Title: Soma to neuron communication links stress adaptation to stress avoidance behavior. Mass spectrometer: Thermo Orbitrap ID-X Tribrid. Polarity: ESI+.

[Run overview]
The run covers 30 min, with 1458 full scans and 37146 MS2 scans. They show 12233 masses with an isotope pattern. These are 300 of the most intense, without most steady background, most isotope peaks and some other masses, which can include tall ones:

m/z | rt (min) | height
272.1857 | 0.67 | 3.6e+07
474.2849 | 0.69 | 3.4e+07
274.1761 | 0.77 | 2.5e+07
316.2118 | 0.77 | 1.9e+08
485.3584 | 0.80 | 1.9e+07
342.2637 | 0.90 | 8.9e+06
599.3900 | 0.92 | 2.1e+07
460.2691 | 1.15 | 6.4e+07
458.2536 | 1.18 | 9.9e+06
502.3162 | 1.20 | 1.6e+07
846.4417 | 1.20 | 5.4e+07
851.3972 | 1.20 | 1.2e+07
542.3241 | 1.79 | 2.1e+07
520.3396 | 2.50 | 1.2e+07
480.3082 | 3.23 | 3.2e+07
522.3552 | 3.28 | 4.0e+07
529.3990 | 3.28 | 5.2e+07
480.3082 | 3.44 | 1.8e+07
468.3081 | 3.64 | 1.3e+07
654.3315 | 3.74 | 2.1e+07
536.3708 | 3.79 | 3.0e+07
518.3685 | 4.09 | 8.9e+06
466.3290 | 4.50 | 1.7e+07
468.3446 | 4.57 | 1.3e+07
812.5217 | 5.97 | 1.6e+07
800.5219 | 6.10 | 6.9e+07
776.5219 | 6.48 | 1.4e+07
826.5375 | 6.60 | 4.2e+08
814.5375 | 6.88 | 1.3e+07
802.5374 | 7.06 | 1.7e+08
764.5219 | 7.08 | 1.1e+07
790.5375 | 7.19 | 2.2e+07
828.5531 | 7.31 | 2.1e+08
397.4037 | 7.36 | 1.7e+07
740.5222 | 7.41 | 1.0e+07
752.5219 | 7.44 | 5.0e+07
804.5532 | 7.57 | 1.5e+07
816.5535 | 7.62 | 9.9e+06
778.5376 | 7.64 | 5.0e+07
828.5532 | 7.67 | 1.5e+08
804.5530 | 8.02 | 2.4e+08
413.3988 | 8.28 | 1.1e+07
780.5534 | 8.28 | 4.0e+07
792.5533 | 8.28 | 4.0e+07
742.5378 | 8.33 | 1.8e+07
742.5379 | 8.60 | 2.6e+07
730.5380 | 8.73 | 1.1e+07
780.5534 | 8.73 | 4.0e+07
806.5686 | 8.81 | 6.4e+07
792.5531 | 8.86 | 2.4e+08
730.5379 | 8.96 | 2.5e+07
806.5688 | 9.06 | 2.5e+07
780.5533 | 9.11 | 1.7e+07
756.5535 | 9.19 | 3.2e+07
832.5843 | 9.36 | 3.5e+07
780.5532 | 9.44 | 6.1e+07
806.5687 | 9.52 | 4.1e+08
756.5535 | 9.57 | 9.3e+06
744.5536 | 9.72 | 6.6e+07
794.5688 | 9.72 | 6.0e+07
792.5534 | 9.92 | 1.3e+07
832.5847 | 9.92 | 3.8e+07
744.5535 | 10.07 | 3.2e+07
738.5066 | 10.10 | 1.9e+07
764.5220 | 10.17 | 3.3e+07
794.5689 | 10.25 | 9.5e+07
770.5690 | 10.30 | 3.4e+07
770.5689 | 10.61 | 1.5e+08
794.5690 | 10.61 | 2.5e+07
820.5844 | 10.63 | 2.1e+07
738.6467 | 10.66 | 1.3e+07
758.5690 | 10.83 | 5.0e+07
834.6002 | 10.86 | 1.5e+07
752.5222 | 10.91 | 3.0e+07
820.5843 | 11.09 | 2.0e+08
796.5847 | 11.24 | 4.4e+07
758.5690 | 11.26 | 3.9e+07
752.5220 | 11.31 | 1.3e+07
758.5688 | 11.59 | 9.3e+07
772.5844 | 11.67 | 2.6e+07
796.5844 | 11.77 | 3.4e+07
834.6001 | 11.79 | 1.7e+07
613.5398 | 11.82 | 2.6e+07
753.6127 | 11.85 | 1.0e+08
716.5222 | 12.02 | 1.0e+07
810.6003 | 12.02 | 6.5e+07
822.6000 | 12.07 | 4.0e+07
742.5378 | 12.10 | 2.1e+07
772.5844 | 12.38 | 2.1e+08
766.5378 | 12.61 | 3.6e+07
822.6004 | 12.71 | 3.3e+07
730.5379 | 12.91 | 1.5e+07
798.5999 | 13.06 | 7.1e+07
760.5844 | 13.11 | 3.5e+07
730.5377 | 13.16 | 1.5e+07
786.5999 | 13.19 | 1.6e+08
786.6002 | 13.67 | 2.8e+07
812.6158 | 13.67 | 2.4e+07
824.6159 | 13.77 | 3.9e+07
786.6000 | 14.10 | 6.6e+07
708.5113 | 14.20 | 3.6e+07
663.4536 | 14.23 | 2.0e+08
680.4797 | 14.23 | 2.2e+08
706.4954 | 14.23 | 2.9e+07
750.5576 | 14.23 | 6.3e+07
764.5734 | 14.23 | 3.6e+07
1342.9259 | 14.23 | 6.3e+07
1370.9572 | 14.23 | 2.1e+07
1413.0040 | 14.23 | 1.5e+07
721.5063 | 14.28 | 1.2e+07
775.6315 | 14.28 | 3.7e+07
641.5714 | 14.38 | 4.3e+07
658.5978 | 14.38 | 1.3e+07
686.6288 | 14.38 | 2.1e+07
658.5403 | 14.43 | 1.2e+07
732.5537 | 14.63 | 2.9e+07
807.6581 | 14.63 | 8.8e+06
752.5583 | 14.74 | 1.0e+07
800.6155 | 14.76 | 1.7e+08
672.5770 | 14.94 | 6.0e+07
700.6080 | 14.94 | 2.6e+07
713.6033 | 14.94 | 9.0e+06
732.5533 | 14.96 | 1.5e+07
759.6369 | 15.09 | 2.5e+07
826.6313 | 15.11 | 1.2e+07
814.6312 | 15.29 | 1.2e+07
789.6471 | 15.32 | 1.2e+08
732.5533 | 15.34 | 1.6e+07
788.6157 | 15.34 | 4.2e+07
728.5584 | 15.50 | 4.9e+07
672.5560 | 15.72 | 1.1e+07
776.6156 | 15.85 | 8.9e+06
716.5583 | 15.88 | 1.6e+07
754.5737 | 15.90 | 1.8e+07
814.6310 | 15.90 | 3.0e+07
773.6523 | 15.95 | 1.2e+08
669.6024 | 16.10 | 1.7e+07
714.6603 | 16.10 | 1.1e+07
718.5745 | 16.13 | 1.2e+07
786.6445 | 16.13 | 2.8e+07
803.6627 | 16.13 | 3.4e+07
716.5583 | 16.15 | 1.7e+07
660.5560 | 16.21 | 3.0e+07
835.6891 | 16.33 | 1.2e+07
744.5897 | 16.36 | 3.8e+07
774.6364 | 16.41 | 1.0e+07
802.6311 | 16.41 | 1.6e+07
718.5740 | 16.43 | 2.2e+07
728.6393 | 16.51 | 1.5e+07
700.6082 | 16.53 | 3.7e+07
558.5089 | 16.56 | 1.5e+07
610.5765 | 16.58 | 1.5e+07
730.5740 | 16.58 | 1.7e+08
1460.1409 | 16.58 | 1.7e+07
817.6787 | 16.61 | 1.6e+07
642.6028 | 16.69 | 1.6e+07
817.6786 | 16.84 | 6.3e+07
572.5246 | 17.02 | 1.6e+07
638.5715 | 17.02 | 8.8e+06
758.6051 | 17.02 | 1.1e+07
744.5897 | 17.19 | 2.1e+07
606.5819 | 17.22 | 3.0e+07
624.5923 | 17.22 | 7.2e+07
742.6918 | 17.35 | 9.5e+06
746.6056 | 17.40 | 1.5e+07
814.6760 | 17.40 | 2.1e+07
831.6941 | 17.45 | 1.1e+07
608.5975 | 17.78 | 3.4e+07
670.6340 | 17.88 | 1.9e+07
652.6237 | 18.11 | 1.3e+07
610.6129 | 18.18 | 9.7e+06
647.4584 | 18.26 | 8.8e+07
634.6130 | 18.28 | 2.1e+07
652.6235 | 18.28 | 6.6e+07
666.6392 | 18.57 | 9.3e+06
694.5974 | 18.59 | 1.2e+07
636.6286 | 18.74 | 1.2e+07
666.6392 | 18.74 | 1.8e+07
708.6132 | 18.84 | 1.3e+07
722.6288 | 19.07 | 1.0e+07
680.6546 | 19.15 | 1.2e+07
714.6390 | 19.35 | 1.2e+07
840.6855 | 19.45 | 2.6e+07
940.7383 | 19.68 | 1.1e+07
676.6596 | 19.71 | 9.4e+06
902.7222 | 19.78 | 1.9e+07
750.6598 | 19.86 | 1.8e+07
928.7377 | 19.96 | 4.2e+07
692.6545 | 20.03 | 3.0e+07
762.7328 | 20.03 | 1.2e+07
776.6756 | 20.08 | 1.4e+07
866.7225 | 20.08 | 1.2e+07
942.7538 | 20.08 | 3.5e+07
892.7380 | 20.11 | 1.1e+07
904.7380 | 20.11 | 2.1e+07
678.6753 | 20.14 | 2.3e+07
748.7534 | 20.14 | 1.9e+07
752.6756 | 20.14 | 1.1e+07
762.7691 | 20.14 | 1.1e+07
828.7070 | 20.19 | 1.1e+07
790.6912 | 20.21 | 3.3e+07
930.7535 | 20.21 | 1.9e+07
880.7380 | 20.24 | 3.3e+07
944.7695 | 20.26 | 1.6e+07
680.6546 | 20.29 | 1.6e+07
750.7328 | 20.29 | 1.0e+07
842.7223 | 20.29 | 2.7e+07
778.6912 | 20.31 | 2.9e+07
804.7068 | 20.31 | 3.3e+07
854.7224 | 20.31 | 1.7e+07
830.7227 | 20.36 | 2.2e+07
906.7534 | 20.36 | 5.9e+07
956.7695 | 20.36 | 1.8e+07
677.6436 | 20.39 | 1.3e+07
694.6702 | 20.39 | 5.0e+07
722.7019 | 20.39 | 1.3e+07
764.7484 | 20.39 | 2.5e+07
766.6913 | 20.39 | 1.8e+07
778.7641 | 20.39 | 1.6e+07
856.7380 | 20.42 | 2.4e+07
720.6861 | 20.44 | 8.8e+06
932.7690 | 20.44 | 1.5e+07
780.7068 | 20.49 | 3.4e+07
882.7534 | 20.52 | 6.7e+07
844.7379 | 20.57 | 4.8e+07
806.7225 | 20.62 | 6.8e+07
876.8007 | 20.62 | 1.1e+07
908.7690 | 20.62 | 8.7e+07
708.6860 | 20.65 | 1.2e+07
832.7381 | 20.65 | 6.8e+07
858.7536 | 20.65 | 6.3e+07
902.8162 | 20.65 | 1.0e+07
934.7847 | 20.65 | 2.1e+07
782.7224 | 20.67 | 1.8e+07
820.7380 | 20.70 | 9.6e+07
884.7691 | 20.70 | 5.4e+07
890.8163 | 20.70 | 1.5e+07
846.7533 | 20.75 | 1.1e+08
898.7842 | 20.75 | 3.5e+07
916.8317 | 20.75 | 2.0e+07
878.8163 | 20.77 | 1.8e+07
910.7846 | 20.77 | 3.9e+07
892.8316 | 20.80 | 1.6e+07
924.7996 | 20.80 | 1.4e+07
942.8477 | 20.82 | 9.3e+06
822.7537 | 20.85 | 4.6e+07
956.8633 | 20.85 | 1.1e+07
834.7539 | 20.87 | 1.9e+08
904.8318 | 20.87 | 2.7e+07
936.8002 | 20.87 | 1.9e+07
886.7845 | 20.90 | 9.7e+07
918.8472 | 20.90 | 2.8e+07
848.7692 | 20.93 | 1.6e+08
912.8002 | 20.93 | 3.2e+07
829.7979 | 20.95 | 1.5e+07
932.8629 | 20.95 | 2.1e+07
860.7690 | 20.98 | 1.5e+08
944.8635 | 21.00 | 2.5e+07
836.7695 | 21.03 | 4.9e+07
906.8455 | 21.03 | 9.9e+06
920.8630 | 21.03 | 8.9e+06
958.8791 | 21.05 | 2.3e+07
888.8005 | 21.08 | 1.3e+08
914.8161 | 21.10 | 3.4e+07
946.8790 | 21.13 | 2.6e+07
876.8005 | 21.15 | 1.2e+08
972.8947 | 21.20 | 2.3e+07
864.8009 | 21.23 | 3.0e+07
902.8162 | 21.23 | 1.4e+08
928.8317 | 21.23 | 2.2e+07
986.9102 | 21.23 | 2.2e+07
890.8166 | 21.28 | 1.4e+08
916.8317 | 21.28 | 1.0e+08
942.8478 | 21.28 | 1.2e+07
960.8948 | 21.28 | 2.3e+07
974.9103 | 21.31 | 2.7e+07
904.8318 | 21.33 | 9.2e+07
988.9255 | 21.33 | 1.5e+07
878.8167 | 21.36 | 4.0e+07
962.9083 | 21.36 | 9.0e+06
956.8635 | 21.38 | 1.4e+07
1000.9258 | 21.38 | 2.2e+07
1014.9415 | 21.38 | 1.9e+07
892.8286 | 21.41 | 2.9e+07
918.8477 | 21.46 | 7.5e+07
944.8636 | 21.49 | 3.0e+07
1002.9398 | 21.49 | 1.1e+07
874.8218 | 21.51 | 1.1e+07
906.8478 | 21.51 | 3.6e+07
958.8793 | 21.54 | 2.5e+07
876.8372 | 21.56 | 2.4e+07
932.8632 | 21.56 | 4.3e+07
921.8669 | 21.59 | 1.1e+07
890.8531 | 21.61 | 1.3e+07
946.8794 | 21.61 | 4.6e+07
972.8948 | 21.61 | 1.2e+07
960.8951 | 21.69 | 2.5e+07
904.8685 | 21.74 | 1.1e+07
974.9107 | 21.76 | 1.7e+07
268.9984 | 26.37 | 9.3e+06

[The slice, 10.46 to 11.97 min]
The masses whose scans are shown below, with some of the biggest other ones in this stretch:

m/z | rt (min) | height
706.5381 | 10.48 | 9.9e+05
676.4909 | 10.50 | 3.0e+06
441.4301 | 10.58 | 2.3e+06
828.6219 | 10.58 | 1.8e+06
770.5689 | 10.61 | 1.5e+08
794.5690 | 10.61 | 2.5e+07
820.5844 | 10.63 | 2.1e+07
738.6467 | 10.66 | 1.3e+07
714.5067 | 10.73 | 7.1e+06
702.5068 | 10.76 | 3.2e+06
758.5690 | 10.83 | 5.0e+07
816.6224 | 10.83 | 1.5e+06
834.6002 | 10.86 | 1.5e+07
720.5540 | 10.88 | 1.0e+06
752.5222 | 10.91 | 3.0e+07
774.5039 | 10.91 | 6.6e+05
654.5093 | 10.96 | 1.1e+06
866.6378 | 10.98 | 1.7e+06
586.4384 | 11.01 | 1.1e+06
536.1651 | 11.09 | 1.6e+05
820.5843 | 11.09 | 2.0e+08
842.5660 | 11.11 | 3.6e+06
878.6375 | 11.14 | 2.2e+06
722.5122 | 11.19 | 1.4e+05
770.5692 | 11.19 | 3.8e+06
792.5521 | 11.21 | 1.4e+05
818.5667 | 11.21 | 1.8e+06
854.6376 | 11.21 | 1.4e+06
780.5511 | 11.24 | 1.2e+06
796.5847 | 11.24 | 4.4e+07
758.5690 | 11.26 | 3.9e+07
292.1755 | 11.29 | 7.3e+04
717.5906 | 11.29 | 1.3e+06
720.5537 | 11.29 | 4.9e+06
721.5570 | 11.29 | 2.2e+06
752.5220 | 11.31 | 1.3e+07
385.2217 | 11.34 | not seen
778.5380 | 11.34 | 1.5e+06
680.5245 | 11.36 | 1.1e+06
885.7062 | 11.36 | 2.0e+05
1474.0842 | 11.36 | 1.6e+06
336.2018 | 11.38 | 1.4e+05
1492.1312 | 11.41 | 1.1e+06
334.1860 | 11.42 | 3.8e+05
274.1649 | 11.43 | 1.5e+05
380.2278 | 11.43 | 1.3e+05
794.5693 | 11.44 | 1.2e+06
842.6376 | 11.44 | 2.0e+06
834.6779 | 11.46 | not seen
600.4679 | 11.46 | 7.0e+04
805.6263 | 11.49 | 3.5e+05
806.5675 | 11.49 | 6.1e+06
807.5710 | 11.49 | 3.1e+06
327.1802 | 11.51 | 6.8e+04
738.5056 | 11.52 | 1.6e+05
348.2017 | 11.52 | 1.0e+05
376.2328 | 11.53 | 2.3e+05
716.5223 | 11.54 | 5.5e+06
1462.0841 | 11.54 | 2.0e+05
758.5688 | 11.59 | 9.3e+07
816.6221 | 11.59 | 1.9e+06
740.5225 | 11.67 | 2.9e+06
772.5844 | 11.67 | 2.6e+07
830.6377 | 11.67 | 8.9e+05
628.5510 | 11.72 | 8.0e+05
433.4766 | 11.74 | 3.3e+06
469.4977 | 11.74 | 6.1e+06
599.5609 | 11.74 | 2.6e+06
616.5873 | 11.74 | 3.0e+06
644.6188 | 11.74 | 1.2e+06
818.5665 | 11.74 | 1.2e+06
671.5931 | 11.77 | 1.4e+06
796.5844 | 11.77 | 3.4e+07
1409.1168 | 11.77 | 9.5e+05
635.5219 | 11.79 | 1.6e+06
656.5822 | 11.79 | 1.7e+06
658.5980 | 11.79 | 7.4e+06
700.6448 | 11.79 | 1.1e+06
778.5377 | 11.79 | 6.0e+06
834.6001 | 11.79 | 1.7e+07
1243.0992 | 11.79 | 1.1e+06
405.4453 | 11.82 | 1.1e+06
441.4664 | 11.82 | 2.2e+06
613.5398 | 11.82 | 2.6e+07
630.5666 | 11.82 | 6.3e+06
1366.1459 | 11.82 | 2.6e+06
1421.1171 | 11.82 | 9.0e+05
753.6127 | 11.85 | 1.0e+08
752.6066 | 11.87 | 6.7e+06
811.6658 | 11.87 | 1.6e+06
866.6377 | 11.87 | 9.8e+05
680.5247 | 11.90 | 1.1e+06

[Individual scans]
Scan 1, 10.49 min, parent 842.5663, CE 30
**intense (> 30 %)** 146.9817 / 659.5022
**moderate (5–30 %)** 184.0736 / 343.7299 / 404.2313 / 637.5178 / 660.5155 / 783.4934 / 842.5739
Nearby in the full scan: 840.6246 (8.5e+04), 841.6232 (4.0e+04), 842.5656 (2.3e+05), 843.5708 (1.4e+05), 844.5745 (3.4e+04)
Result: Ion C47H82NNaO8P+, likely [M+Na]+ of C47H82NO8P; structure open. Class: Glycerophospholipids.
Peak assignments:
842.5739 C47H82NNaO8P+ (precursor)
783.4934 C44H73NaO8P+ loss of C3H9N
659.5022 C44H67O4+
637.5178 C42H69O4+
404.2313 C21H36NNaO3P+
146.9817 C2H5NaO4P+

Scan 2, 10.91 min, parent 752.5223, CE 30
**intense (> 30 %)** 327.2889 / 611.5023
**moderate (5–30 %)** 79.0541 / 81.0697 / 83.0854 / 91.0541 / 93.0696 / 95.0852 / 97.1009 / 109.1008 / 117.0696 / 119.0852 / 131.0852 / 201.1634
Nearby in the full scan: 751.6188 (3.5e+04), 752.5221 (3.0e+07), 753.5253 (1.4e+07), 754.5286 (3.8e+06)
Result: Level 3: PE 37:5 | C42H74NO8P | [M+H]+.
Peak assignments:
611.5023 C40H67O4+
327.2889 C20H39O3+
201.1634 C15H21+
131.0852 C10H11+
119.0852 C9H11+
117.0696 C9H9+
109.1008 C8H13+
97.1009 C7H13+
95.0852 C7H11+
93.0696 C7H9+
91.0541 C7H7+
83.0854 C6H11+
81.0697 C6H9+
79.0541 C6H7+

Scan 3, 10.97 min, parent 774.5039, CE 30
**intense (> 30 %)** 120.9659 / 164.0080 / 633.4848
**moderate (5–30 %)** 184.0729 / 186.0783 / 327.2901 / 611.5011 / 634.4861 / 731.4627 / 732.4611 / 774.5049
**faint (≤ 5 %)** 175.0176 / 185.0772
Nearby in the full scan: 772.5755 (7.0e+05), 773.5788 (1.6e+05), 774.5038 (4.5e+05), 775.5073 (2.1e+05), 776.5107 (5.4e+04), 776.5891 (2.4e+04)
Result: Comes out with scan 2, and the two masses fit one molecule, C42H74NO8P, as [M+H]+ there and [M+Na]+ here. The ion is then C42H74NNaO8P+.
Peak assignments:
774.5049 C42H74NNaO8P+ (precursor)
731.4627 C40H69NaO8P+ loss of C2H5N
164.0080 C2H8NNaO4P+

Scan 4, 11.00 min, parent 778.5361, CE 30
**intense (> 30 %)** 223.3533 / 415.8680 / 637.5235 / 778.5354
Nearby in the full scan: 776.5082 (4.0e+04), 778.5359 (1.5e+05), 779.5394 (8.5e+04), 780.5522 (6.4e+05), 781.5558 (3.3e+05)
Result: Tentative composition C44H77NO8P+. This scan alone may not settle the call.

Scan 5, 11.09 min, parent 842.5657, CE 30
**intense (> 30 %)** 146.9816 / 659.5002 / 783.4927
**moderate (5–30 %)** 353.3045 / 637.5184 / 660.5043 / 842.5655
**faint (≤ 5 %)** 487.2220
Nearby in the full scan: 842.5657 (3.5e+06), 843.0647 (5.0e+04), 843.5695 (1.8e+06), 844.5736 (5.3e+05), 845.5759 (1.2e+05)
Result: Ion C47H82NNaO8P+, likely [M+Na]+ of C47H82NO8P; structure open. Class: Glycerophospholipids.
Peak assignments:
842.5655 C47H82NNaO8P+ (precursor)
783.4927 C44H73NaO8P+ loss of C3H9N
637.5184 C42H69O4+
353.3045 C22H41O3+
146.9816 C2H5NaO4P+

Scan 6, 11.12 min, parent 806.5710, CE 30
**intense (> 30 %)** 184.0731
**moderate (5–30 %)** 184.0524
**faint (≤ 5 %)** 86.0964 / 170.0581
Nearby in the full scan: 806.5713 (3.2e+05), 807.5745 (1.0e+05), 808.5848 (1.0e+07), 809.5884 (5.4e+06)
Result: Level 3: PC 38:6 | C46H80NO8P | [M+H]+. Only the total of carbons and double bonds is known.
Peak assignments:
184.0731 C5H15NO4P+

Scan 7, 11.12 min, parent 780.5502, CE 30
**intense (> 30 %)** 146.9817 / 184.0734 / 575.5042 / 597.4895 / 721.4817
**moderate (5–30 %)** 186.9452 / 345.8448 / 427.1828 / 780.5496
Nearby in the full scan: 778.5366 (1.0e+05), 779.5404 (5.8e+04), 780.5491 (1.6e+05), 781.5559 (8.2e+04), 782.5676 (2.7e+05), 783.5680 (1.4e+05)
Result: Ion C42H80NNaO8P+, likely [M+Na]+ of C42H80NO8P; structure open. Class: Glycerophospholipids.
Peak assignments:
780.5496 C42H80NNaO8P+ (precursor)
146.9817 C2H5NaO4P+

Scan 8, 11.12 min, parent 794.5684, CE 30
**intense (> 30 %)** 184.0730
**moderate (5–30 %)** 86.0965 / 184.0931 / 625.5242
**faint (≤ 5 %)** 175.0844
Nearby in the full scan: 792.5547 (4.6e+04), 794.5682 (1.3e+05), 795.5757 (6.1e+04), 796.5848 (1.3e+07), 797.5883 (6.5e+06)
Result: Ion formula C45H81NO8P+; adduct and structure open. Class: Glycerophospholipids.
Peak assignments:
184.0730 C5H15NO4P+
86.0965 C5H12N+

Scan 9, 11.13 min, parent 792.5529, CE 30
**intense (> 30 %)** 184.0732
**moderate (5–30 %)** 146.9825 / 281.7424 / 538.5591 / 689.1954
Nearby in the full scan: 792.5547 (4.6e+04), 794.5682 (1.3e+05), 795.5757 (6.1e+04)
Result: Ion formula C43H80NNaO8P+; adduct and structure open. Class: Glycerophospholipids. Another ion of the same compound would help confirm this.

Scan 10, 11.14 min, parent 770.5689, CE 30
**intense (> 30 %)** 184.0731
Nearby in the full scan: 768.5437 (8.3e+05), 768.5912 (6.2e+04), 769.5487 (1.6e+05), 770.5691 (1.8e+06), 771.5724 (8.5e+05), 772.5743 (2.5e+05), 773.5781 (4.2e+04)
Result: Ion C43H81NO8P+, likely [M+H]+ of C43H80NO8P; structure open. Class: Glycerophospholipids.
Peak assignments:
184.0731 C5H15NO4P+

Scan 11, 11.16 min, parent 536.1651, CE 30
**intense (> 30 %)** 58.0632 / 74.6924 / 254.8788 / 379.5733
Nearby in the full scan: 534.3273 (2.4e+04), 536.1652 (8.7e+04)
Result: Likely siloxane background ion. This scan alone may not settle the call.

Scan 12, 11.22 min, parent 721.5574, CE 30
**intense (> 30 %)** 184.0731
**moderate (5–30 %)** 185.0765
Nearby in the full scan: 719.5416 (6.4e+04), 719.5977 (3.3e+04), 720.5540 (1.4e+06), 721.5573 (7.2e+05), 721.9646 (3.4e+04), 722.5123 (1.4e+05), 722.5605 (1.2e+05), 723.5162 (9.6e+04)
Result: Probably PC 31:0, C39H78NO8P, as [M+H]+. The selected precursor is its M+1 isotope peak.

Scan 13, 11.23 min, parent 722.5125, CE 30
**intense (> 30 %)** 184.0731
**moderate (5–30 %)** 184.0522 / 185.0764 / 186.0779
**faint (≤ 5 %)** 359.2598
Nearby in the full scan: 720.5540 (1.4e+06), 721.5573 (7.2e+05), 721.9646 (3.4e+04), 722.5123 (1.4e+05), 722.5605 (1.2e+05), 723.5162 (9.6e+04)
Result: Ion formula C41H73NO7P+; adduct and structure open. Class: Glycerophospholipids.
Peak assignments:
184.0731 C5H15NO4P+

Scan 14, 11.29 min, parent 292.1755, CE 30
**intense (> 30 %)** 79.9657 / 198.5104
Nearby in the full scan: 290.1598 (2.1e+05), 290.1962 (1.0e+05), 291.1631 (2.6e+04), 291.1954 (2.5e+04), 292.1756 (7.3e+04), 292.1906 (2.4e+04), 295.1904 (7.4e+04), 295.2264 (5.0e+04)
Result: Tentative composition C13H26NO6+. Another ion of the same compound would help confirm this. Some main peaks are unassigned, so the spectrum may be mixed.

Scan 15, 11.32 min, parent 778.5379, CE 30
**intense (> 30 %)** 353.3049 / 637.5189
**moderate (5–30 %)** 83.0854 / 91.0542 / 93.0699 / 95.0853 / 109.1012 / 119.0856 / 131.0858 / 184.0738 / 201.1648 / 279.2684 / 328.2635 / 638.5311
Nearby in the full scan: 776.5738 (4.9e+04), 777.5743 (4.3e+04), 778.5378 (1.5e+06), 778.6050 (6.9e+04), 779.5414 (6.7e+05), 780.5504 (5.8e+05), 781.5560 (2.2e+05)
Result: Ion formula C44H77NO8P+; adduct and structure open. Class: Glycerophospholipids.
Peak assignments:
637.5189 C42H69O4+
353.3049 C22H41O3+
328.2635 C22H34NO+
279.2684 C19H35O+
184.0738 C5H15NO4P+
131.0858 C10H11+
119.0856 C9H11+
109.1012 C8H13+
95.0853 C7H11+
93.0699 C7H9+
91.0542 C7H7+
83.0854 C6H11+

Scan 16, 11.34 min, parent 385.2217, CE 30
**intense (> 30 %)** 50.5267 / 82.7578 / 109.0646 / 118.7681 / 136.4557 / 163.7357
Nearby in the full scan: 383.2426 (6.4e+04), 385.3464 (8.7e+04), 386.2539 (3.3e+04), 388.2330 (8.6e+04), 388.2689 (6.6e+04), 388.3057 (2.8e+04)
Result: Tentative composition C20H33O7+. This scan alone may not settle the call. Some main peaks are unassigned, so the spectrum may be mixed.

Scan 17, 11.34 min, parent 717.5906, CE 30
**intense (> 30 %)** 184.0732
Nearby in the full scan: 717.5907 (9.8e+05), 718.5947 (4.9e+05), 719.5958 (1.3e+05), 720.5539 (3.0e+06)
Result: Lipid SM 35:1;O2 (C40H81N2O6P, [M+H]+); chains and positions are not fixed.
Peak assignments:
184.0732 C5H15NO4P+

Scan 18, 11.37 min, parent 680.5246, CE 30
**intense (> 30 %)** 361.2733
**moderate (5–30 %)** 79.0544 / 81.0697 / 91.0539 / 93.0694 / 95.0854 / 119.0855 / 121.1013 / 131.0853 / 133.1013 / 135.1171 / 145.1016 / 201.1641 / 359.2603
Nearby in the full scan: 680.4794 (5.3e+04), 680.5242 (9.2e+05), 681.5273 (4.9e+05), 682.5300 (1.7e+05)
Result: Tentative composition C43H70NO5+.
Peak assignments:
361.2733 C23H37O3+
359.2603 C26H33N+•
201.1641 C15H21+
145.1016 C11H13+
135.1171 C10H15+
133.1013 C10H13+
131.0853 C10H11+
121.1013 C9H13+
119.0855 C9H11+
95.0854 C7H11+
93.0694 C7H9+
91.0539 C7H7+
81.0697 C6H9+
79.0544 C6H7+

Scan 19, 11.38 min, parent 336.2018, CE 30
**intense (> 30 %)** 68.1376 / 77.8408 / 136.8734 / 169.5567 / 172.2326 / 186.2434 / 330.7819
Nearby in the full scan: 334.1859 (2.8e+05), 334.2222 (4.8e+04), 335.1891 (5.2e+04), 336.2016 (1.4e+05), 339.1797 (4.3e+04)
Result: Tentative composition C15H30NO7+. Another ion of the same compound would help confirm this. Some main peaks are unassigned, so the spectrum may be mixed.

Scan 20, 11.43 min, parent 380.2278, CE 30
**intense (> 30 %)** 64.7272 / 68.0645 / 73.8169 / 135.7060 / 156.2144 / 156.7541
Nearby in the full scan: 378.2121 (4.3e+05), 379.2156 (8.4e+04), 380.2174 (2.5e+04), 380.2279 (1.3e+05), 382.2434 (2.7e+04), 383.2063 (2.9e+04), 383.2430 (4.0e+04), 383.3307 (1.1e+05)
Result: Tentative composition C17H34NO8+. Another ion of the same compound would help confirm this. Some main peaks are unassigned, so the spectrum may be mixed.

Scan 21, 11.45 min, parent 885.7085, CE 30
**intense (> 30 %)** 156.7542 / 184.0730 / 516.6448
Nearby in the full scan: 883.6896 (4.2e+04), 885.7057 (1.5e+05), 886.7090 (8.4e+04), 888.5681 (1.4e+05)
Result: A weak lead: PC 42:3, C50H94NO8P, [M+NH4]+. This scan alone may not settle the call.
Peak assignments:
184.0730 C5H15NO4P+

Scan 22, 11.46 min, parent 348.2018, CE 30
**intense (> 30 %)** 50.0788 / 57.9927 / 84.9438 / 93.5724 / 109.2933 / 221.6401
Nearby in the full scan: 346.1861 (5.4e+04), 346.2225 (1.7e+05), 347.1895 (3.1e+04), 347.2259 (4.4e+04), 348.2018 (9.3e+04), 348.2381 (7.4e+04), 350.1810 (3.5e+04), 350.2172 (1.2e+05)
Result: Tentative composition C16H30NO7+. Another ion of the same compound would help confirm this. Some main peaks are unassigned, so the spectrum may be mixed.

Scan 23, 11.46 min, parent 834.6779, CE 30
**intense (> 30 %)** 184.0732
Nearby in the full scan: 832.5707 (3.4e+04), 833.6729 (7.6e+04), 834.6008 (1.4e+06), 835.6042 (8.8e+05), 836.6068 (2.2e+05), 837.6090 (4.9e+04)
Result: A weak lead: PC 38:1, C46H90NO8P, [M+NH4]+. The selected precursor is its M+1 isotope peak.

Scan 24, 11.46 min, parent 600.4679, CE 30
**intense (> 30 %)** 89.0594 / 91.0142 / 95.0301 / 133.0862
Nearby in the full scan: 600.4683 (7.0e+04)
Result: Likely Polidocanol, CCCCCCCCCCCCOCCOCCOCCOCCOCCOCCOCCOCCOCCO or a close isomer (C30H62O10, [M+NH4]+). Class: Organooxygen compounds.
Candidates for C30H62O10 [M+NH4]+, with the chance of each:
Polidocanol, CCCCCCCCCCCCOCCOCCOCCOCCOCCOCCOCCOCCOCCO (0.32)
CCCCCCOCCOCCOCCOCCOCCOCCOCCOCCOCCOCCCCCC (0.07)
CCCCCCCOCCOCCOCCOCCOCCOCCOCCOCCOCCOCCCCC (0.06)
something else (0.55)
Peak assignments:
133.0862 C6H13O3+
89.0594 C4H9O2+

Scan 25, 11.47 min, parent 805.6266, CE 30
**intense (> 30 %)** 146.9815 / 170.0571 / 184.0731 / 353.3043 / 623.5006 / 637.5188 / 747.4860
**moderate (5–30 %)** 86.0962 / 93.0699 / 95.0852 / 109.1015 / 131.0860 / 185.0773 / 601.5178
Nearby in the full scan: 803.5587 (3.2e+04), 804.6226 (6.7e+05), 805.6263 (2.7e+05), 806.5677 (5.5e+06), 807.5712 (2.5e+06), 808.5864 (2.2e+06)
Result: Low-mass fragments fit 95.0852 C7H11+, 93.0699 C7H9+, 86.0962 C5H12N+. Formula: undetermined. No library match.

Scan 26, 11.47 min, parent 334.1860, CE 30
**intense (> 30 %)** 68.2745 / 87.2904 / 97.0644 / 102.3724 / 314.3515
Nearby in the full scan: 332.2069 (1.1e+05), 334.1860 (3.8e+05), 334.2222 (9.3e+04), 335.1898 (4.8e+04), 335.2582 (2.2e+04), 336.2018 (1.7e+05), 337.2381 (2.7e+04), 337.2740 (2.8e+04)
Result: Ion formula C15H28NO7+; adduct and structure open. This scan alone may not settle the call. Some main peaks are unassigned, so the spectrum may be mixed.

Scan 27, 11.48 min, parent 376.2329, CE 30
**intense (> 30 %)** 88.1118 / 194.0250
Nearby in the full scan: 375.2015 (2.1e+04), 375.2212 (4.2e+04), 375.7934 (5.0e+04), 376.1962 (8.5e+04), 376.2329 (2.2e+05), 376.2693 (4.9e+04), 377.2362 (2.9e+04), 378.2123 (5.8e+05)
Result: Tentative composition C18H34NO7+. This scan alone may not settle the call.
Peak assignments:
88.1118 C5H14N+

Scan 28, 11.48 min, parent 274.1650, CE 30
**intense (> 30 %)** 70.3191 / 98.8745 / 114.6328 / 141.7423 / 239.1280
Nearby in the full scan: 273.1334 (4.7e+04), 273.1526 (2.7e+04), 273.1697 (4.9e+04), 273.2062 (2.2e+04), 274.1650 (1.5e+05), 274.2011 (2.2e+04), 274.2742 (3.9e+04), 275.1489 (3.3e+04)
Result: Ion formula C13H24NO5+; adduct and structure open. This scan alone may not settle the call.

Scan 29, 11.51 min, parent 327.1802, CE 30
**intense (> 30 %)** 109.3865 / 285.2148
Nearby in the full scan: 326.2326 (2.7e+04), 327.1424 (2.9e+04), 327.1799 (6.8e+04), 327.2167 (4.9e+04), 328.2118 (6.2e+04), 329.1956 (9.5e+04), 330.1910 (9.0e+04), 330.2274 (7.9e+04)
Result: Tentative composition C17H27O6+. Another ion of the same compound would help confirm this. Some main peaks are unassigned, so the spectrum may be mixed. The spectrum may be mixed.

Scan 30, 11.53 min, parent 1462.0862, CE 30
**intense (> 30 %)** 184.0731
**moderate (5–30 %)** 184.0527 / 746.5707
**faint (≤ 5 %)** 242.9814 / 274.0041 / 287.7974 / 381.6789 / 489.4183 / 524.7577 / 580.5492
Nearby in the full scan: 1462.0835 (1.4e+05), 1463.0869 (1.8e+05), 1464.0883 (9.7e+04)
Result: A weak lead: PC 31:0, C39H78NO8P, [2M+Na]+. Another ion of the same compound would help confirm this.

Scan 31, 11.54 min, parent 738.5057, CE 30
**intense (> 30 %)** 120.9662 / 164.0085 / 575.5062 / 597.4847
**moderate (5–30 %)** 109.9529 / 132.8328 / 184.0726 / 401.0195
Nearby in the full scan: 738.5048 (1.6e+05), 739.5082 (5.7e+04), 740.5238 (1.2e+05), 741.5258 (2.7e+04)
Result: Ion formula C39H74NNaO8P+; adduct and structure open. Class: Glycerophospholipids.
Peak assignments:
164.0085 C2H8NNaO4P+

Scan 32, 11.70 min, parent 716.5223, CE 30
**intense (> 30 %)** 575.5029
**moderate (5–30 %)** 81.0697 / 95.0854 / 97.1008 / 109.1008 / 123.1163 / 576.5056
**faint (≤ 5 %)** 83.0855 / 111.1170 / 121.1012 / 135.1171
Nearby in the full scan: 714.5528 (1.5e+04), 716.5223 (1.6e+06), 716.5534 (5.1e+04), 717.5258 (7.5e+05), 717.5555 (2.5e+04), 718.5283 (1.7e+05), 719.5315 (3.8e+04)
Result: Level 3: PE 34:2 | C39H74NO8P | [M+H]+.
Peak assignments:
575.5029 C37H67O4+
123.1163 C9H15+
121.1012 C9H13+
109.1008 C8H13+
97.1008 C7H13+
95.0854 C7H11+
83.0855 C6H11+
81.0697 C6H9+

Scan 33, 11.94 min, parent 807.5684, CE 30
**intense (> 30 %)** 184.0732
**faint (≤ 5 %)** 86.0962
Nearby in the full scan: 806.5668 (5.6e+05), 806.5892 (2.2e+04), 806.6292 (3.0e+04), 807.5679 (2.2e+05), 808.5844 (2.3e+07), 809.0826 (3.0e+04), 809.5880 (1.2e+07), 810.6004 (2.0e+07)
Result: Tentative composition C44H82NNaO8P+. Class: Glycerophospholipids. The selected precursor is its M+1 isotope peak.

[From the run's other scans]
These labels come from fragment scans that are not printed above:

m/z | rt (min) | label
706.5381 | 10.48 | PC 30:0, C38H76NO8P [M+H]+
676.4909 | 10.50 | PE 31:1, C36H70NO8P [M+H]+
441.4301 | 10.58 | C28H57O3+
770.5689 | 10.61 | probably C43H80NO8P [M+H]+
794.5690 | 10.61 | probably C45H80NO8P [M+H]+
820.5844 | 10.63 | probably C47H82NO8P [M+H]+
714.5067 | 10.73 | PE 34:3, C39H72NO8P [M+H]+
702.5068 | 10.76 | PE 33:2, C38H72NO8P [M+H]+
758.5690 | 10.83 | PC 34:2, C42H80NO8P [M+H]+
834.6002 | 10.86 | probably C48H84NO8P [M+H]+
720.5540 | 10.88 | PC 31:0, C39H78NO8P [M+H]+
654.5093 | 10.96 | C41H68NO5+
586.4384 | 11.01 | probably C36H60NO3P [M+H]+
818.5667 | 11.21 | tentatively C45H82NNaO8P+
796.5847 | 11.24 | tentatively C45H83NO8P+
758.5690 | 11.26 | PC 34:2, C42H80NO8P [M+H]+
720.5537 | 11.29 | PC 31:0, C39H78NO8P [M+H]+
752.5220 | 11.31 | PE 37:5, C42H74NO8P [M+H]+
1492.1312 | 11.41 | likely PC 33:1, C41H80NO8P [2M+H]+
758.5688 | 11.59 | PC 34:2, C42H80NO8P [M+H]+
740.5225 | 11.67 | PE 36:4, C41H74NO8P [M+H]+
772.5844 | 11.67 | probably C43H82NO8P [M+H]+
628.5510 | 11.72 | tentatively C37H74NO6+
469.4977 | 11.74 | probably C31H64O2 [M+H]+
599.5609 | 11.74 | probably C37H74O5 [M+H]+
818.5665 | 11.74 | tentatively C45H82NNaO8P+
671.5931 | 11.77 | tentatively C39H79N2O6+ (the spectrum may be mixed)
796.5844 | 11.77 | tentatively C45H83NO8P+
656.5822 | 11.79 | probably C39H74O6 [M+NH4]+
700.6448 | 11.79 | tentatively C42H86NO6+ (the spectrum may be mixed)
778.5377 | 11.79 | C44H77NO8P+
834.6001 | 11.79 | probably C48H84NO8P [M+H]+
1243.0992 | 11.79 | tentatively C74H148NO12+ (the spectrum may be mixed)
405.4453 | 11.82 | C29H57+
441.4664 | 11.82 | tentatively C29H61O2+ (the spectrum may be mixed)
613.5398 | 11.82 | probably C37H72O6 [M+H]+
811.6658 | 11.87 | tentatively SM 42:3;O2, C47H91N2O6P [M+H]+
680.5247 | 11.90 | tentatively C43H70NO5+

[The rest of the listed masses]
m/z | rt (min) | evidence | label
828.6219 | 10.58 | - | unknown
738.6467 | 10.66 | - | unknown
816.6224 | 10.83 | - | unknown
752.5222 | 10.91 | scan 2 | PE 37:5, C42H74NO8P [M+H]+
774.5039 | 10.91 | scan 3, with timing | probably [M+Na]+ of the molecule that gives 752.5222 (PE 37:5)
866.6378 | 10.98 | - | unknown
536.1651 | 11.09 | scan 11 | probably a siloxane background ion
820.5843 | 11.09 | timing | probably [M+H]+ of the molecule that gives 842.5660 (C47H82NO8P)
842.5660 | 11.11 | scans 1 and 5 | probably C47H82NO8P [M+Na]+
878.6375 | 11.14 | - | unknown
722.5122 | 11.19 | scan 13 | C41H73NO7P+
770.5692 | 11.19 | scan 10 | probably C43H80NO8P [M+H]+
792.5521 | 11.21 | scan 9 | probably C43H80NNaO8P+
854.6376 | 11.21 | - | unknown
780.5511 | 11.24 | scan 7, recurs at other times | probably C42H80NO8P [M+Na]+ (perhaps background, or a peak's tail)
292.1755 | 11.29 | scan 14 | tentatively C13H26NO6+ (the spectrum may be mixed)
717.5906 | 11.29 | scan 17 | SM 35:1;O2, C40H81N2O6P [M+H]+
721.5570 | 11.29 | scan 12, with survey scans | probably an isotope peak of 720.5537
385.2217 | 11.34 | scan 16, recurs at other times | tentatively C20H33O7+ (the spectrum may be mixed) (not in the survey scan, so doubtful) (perhaps background, or a peak's tail)
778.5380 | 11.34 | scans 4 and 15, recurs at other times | tentatively C44H77NO8P+ (perhaps background, or a peak's tail)
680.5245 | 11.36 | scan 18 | tentatively C43H70NO5+
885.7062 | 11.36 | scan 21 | tentatively PC 42:3, C50H94NO8P [M+NH4]+
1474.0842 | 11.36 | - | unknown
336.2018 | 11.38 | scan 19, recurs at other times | tentatively C15H30NO7+ (the spectrum may be mixed) (perhaps background, or a peak's tail)
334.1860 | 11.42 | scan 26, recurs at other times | probably C15H28NO7+ (the spectrum may be mixed) (perhaps background, or a peak's tail)
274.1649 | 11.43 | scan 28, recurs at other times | probably C13H24NO5+ (perhaps background, or a peak's tail)
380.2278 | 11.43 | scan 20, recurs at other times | tentatively C17H34NO8+ (the spectrum may be mixed) (perhaps background, or a peak's tail)
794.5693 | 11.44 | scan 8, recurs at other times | C45H81NO8P+ (perhaps background, or a peak's tail)
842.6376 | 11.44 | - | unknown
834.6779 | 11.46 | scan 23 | perhaps an isotope peak of C46H94N2O8P+ (not in the survey scan, so doubtful)
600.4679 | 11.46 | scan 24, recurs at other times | likely Polidocanol or an isomer, C30H62O10 [M+NH4]+, usually a lab contaminant (perhaps background, or a peak's tail)
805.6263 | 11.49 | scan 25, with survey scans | probably an isotope peak of 804.6221
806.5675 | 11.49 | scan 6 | PC 38:6, C46H80NO8P [M+H]+
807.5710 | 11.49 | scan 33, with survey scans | probably an isotope peak of 806.5675
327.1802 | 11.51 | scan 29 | tentatively C17H27O6+ (the spectrum may be mixed)
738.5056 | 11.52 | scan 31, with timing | probably [M+Na]+ of the molecule that gives 716.5223 (PE 34:2)
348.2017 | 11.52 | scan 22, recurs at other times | tentatively C16H30NO7+ (the spectrum may be mixed) (perhaps background, or a peak's tail)
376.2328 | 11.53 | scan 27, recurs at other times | tentatively C18H34NO7+ (perhaps background, or a peak's tail)
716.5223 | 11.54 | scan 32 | PE 34:2, C39H74NO8P [M+H]+
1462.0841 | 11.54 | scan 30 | tentatively PC 31:0, C39H78NO8P [2M+Na]+
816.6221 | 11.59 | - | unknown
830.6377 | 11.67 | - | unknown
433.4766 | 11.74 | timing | probably [M+H-2H2O]+ of the molecule that gives 469.4977 (C31H64O2)
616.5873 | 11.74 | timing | probably [M+NH4]+ of the molecule that gives 599.5609 (C37H74O5)
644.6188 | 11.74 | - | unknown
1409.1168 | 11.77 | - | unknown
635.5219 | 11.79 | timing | probably [M+Na]+ of the molecule that gives 613.5398 (C37H72O6)
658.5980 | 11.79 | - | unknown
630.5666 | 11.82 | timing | probably [M+NH4]+ of the molecule that gives 613.5398 (C37H72O6)
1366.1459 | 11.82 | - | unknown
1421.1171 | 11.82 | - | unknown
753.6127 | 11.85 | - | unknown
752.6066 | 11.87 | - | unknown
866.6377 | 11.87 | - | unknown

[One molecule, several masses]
- At 10.91 min, 2 masses probably come from one molecule, PE 37:5 (C42H74NO8P): 752.5222 [M+H]+ and 774.5039 [M+Na]+.
- At 11.11 min, 2 masses probably come from one molecule, C47H82NO8P: 842.5660 [M+Na]+ and 820.5843 [M+H]+.
- At 11.54 min, 2 masses probably come from one molecule, PE 34:2 (C39H74NO8P): 716.5223 [M+H]+ and 738.5056 [M+Na]+.
- At 11.74 min, 2 masses probably come from one molecule, C31H64O2: 469.4977 [M+H]+ and 433.4766 [M+H-2H2O]+.
- At 11.74 min, 2 masses probably come from one molecule, C37H74O5: 599.5609 [M+H]+ and 616.5873 [M+NH4]+.
- At 11.82 min, 3 masses probably come from one molecule, C37H72O6: 613.5398 [M+H]+, 635.5219 [M+Na]+ and 630.5666 [M+NH4]+.